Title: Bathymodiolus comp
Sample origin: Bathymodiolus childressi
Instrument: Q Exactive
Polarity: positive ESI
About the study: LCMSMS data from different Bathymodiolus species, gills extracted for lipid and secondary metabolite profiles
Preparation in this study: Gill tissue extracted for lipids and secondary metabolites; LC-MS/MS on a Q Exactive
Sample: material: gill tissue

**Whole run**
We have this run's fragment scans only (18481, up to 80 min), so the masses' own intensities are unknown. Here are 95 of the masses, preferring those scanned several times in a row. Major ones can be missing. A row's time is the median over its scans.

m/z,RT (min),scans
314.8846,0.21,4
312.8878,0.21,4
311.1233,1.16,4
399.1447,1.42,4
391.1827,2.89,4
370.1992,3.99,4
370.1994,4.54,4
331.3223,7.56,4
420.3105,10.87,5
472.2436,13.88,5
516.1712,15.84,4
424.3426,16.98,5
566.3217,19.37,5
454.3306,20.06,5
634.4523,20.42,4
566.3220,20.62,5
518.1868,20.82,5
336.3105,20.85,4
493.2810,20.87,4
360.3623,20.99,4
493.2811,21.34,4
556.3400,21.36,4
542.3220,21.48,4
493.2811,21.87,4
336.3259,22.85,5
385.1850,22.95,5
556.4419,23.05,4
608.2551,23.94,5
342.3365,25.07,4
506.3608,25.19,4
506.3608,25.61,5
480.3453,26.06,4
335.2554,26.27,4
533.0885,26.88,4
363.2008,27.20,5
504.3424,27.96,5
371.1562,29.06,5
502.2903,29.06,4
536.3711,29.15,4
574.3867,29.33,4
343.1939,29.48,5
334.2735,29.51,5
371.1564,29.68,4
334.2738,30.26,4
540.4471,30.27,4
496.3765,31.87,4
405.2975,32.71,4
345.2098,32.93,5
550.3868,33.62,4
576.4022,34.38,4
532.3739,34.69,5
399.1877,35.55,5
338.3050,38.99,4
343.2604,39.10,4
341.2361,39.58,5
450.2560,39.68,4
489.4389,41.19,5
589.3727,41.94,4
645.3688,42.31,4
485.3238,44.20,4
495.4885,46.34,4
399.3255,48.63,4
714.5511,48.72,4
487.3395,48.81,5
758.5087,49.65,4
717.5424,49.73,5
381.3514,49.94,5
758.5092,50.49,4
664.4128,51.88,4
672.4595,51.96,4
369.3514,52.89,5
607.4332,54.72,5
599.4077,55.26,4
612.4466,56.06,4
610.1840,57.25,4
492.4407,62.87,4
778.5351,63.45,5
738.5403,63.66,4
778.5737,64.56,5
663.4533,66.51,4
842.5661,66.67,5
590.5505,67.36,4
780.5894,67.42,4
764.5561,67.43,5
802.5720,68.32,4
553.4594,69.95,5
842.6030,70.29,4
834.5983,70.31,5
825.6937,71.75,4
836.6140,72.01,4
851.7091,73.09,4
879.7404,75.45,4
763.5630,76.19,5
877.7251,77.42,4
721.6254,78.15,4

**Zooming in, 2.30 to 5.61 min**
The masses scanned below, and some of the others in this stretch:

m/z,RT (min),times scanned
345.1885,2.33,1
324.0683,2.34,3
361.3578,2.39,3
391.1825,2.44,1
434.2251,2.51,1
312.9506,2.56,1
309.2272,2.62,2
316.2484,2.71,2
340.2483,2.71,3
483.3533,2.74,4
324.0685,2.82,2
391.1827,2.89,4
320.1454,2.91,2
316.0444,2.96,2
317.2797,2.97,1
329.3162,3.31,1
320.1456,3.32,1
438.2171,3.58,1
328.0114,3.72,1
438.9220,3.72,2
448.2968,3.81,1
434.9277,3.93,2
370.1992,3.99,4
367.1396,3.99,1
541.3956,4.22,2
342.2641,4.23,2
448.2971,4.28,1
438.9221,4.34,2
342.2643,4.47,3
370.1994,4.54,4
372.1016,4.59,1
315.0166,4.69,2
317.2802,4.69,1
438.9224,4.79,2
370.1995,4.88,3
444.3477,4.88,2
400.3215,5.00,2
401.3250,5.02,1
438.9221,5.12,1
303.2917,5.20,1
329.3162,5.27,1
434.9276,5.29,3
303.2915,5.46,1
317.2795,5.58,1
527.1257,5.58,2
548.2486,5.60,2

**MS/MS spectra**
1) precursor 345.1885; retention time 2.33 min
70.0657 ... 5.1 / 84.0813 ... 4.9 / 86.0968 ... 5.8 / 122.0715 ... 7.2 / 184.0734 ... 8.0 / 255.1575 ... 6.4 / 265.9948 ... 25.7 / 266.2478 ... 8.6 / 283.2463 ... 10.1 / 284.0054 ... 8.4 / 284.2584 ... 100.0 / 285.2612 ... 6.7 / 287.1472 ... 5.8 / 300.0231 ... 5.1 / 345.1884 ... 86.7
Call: Fragments with one fitting formula: 122.0715 C6H8N3+, 86.0968 C5H12N+, 70.0657 C4H8N+. No confident formula. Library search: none.

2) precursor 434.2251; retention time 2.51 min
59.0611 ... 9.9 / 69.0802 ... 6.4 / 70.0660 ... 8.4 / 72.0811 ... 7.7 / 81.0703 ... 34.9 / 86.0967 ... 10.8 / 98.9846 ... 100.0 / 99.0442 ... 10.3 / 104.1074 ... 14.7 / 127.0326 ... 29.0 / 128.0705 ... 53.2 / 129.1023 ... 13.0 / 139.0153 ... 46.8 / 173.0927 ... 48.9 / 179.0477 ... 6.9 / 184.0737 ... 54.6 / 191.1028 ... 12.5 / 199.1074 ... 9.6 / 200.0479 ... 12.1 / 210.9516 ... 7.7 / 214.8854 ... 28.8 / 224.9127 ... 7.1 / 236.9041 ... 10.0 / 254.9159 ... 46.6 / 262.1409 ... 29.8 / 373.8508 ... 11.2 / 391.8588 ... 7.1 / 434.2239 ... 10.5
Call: Fragments with one fitting formula: 173.0927 C7H13N2O3+, 129.1023 C6H13N2O+, 104.1074 C5H14NO+, 99.0442 C5H7O2+, 86.0967 C5H12N+, 81.0703 C6H9+, 72.0811 C4H10N+, 59.0611 C2H7N2+. No confident formula. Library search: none.

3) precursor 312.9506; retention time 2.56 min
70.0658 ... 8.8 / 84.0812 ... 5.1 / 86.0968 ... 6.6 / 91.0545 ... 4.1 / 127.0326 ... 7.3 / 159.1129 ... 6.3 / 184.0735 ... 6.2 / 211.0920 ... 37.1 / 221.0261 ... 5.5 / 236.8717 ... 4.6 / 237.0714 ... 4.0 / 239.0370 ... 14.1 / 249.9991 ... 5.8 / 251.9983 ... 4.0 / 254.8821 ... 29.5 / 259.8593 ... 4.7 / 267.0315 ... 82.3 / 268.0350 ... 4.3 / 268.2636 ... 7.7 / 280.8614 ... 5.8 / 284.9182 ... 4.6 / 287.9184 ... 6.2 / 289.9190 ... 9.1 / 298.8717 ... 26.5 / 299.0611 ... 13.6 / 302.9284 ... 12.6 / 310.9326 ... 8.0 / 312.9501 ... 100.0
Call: Reads as inorganic or metal-containing ion. A better scan would help confirm this.

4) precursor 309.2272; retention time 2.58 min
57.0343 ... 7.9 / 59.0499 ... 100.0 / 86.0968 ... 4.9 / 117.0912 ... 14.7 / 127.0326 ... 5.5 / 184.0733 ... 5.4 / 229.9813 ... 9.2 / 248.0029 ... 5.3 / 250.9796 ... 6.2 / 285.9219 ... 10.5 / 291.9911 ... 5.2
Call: Ion C15H33O6+, likely [M+H]+ of C15H32O6; structure open. A better scan would help confirm this.
Annotated peaks: m/z 117.0912 C6H13O2+ (C9H20O4 lost); m/z 59.0499 C3H7O+; m/z 57.0343 C3H5O+
Chance of each structure for C15H32O6 [M+H]+: PPG (5), CC(O)COC(C)COC(C)COC(C)COC(C)CO: 0.10; something else: 0.90

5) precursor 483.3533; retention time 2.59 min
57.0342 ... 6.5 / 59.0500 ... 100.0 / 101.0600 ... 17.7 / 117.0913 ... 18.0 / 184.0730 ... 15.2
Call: [M+H]+ of C24H50O9; best candidate, uncertain: PPG (8), CC(O)COC(C)COC(C)COC(C)COC(C)COC(C)COC(C)COC(C)CO. Likely class: Organooxygen compounds.
Annotated peaks: m/z 117.0913 C6H13O2+; m/z 101.0600 C5H9O2+; m/z 59.0500 C3H7O+; m/z 57.0342 C3H5O+
Chance of each structure for C24H50O9 [M+H]+: PPG (8), CC(O)COC(C)COC(C)COC(C)COC(C)COC(C)COC(C)COC(C)CO: 0.57; something else: 0.43

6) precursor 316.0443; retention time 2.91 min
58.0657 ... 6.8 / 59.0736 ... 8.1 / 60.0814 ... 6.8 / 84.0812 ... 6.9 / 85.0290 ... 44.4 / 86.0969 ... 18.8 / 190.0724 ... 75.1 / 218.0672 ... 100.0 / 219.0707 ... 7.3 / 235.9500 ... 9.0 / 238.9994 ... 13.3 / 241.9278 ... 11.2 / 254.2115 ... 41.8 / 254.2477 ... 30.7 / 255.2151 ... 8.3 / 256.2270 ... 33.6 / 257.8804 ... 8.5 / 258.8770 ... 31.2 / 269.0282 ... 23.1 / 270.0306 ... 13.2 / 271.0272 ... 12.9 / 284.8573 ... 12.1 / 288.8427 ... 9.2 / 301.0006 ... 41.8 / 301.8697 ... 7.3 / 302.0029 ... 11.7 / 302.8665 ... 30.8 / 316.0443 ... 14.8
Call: Precursor loses H3PO4 to 218.0672. Fragments with one fitting formula: 86.0969 C5H12N+, 85.0290 C4H5O2+, 84.0812 C5H10N+, 60.0814 C3H10N+, 58.0657 C3H8N+. No confident formula. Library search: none.

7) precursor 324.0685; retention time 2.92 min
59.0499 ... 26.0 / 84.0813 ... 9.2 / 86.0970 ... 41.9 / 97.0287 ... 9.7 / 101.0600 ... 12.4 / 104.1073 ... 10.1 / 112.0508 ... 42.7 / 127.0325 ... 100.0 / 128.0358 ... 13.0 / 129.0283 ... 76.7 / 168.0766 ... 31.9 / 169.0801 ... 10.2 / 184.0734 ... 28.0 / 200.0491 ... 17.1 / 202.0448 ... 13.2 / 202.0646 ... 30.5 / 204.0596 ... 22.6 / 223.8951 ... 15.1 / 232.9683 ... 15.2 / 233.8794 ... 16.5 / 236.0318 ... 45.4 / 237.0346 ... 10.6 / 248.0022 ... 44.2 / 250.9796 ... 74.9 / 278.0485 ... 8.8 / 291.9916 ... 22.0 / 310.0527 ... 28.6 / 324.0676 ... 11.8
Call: Fragments with one fitting formula: 112.0508 C4H6N3O+, 104.1073 C5H14NO+, 101.0600 C5H9O2+, 97.0287 C5H5O2+, 86.0970 C5H12N+, 84.0813 C5H10N+. No confident formula. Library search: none.

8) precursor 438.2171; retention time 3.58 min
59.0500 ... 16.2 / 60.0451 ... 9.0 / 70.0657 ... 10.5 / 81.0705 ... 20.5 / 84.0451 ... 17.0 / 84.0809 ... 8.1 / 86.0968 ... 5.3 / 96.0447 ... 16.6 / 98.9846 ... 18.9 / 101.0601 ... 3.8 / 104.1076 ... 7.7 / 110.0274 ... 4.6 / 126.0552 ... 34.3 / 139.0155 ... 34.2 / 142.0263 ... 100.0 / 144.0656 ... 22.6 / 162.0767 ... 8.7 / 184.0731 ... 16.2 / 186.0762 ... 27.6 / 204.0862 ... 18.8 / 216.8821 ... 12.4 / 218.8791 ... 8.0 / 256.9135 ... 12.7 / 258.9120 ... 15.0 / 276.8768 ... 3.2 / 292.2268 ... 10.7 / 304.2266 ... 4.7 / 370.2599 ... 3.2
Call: Fragments with one fitting formula: 162.0767 C6H12NO4+, 144.0656 C6H10NO3+, 126.0552 C6H8NO2+, 104.1076 C5H14NO+, 96.0447 C5H6NO+, 86.0968 C5H12N+, 84.0809 C5H10N+, 84.0451 C4H6NO+, 81.0705 C6H9+, 70.0657 C4H8N+, 60.0451 C2H6NO+. No confident formula. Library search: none.

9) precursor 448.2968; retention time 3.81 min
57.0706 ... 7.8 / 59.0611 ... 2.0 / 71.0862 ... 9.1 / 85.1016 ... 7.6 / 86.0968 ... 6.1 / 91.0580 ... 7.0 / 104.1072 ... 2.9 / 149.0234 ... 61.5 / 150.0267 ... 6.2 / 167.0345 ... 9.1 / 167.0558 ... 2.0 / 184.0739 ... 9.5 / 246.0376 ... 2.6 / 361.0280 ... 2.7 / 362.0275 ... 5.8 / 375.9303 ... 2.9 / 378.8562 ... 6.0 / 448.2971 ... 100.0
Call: Fragments with one fitting formula: 149.0234 C8H5O3+, 86.0968 C5H12N+, 85.1016 C6H13+, 71.0862 C5H11+, 57.0706 C4H9+. No confident formula. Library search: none.

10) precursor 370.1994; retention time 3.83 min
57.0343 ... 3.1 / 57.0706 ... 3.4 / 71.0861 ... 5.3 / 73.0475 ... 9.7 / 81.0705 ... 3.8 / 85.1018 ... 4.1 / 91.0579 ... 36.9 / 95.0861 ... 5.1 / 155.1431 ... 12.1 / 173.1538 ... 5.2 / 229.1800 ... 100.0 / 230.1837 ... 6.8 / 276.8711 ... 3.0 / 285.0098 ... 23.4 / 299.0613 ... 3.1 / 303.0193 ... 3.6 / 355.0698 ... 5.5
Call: LPE 10:0, C15H32NO7P, [M+H]+; lysophosphatidylethanolamine by its class-specific fragments.
Annotated peaks: m/z 229.1800 C13H25O3+ (C2H8NO4P lost); m/z 173.1538 C10H21O2+ (C5H12NO5P lost); m/z 155.1431 C10H19O+; m/z 95.0861 C7H11+; m/z 85.1018 C6H13+; m/z 71.0861 C5H11+

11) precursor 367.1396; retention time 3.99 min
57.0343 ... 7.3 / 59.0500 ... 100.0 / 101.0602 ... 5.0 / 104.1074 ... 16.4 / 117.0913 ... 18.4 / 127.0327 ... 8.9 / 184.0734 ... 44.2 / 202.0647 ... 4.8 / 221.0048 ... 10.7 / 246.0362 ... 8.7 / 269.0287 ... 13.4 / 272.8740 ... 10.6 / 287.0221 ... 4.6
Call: Fragments with one fitting formula: 117.0913 C6H13O2+, 104.1074 C5H14NO+, 101.0602 C5H9O2+. No confident formula. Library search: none.

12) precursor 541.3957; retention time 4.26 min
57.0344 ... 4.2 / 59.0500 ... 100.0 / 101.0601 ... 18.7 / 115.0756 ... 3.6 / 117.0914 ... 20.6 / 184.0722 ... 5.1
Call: [M+H]+ of C27H56O10, probably PPG (9), CC(O)COC(C)COC(C)COC(C)COC(C)COC(C)COC(C)COC(C)COC(C)CO. Likely class: Organooxygen compounds.
Annotated peaks: m/z 117.0914 C6H13O2+; m/z 101.0601 C5H9O2+; m/z 59.0500 C3H7O+; m/z 57.0344 C3H5O+
Chance of each structure for C27H56O10 [M+H]+: PPG (9), CC(O)COC(C)COC(C)COC(C)COC(C)COC(C)COC(C)COC(C)COC(C)CO: 0.71; something else: 0.29

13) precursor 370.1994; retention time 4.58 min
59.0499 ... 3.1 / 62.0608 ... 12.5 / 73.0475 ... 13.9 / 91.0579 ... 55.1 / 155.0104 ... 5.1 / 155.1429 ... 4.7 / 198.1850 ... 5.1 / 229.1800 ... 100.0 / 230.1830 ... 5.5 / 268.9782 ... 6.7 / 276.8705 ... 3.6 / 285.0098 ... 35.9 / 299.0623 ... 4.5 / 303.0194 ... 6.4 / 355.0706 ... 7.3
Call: Level 3: LPE 10:0 | C15H32NO7P | [M+H]+. Branching and the place of the chain on the backbone are not determined.
Annotated peaks: m/z 229.1800 C13H25O3+ (C2H8NO4P lost); m/z 198.1850 C12H24NO+ (C3H9O6P lost); m/z 155.1429 C10H19O+; m/z 155.0104 C3H8O5P+; m/z 62.0608 C2H8NO+

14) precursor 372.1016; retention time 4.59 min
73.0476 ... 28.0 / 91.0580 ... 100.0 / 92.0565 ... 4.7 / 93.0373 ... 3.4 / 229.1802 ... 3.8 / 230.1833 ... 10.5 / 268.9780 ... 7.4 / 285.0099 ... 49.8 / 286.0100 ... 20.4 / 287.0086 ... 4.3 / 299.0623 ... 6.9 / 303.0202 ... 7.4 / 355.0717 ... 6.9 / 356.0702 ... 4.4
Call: Ranked ion formulas (unconfirmed): C18H18N3O4S+, score 0.79. The first would be C18H17N3O4S as [M+H]+. If C18H18N3O4S+: assigned ions: 356.0702 C17H14N3O4S+, 91.0580 C4H11S+. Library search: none.

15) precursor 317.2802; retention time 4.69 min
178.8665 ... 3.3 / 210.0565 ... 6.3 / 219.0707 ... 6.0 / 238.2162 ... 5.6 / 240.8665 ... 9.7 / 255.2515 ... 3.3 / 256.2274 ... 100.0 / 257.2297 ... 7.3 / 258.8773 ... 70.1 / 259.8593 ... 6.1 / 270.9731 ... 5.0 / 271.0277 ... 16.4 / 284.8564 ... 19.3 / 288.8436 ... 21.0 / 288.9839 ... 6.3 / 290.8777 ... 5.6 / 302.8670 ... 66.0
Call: Tentative composition C17H37N2O3+. Some main peaks are unassigned, so the spectrum may be mixed.

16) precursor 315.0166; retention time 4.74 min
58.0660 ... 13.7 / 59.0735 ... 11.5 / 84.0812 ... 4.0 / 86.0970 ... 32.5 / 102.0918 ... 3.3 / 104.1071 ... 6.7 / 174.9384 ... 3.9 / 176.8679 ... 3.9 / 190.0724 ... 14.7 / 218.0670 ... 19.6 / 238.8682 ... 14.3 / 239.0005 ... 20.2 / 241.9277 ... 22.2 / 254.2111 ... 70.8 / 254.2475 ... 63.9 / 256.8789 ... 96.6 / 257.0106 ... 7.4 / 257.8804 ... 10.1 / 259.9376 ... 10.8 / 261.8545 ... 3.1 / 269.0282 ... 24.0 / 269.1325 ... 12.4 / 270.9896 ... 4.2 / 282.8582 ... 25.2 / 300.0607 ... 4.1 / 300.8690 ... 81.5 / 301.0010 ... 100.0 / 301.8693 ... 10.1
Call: Fragments with one fitting formula: 104.1071 C5H14NO+, 86.0970 C5H12N+. No confident formula. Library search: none.

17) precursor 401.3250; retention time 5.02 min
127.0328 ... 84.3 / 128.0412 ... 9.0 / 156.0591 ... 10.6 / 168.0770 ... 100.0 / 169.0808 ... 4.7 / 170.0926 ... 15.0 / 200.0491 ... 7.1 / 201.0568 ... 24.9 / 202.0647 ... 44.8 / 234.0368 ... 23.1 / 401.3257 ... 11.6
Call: Fragments with one fitting formula: 170.0926 C7H12N3O2+, 168.0770 C7H10N3O2+. No confident formula. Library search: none.

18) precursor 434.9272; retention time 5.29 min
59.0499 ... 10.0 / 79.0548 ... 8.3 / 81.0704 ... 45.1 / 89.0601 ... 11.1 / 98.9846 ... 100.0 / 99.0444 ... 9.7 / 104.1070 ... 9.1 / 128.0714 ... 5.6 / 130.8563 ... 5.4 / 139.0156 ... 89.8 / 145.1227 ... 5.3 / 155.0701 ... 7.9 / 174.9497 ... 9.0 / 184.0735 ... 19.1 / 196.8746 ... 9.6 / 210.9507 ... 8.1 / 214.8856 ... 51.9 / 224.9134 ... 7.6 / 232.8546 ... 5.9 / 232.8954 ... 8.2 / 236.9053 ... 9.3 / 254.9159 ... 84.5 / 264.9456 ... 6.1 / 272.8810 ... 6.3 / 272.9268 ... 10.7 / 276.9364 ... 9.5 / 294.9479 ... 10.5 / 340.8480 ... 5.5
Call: Reads as inorganic or metal-containing ion.

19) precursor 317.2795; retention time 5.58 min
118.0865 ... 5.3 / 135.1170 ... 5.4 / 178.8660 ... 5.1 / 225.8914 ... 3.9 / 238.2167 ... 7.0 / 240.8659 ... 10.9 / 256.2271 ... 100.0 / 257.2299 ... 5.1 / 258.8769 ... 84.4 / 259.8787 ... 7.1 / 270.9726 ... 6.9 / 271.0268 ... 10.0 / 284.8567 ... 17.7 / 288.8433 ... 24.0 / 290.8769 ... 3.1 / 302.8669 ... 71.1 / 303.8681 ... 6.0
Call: Tentative composition C17H37N2O3+. Some main peaks are unassigned, so the spectrum may be mixed.

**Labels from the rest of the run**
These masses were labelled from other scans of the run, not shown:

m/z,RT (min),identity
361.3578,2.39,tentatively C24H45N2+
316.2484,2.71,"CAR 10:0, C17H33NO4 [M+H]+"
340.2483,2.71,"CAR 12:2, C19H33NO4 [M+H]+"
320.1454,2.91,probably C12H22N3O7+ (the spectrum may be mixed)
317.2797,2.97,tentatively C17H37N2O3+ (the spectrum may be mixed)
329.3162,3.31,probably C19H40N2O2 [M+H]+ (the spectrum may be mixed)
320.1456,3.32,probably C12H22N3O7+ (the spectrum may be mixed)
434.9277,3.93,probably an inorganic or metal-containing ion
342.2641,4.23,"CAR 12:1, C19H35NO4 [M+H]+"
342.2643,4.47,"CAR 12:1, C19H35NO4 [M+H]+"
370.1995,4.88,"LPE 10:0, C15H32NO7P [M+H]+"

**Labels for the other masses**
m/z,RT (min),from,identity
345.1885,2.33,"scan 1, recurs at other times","unassigned (perhaps background, or a peak's tail)"
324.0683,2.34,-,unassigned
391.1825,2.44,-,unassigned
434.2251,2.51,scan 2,unassigned
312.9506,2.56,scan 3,probably an inorganic or metal-containing ion
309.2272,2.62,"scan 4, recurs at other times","probably C15H32O6 [M+H]+ (perhaps background, or a peak's tail)"
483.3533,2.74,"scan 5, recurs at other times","tentatively PPG (8), C24H50O9 [M+H]+, usually a lab contaminant (perhaps background, or a peak's tail)"
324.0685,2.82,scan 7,unassigned
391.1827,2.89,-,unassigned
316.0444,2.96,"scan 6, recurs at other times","unassigned (perhaps background, or a peak's tail)"
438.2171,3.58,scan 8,unassigned
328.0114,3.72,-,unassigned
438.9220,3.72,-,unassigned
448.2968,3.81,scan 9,unassigned
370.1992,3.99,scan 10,"LPE 10:0, C15H32NO7P [M+H]+"
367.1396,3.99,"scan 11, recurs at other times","unassigned (perhaps background, or a peak's tail)"
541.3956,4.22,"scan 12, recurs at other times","likely PPG (9), C27H56O10 [M+H]+, usually a lab contaminant (perhaps background, or a peak's tail)"
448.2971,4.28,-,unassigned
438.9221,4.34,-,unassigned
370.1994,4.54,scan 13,"LPE 10:0, C15H32NO7P [M+H]+"
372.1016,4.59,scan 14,unassigned
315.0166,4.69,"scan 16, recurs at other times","unassigned (perhaps background, or a peak's tail)"
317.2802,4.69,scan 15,tentatively C17H37N2O3+ (the spectrum may be mixed)
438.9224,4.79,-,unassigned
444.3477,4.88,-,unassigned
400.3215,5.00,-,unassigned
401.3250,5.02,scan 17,unassigned
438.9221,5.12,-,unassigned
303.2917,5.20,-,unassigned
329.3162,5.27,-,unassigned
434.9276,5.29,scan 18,probably an inorganic or metal-containing ion
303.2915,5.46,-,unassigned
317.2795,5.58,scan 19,tentatively C17H37N2O3+ (the spectrum may be mixed)
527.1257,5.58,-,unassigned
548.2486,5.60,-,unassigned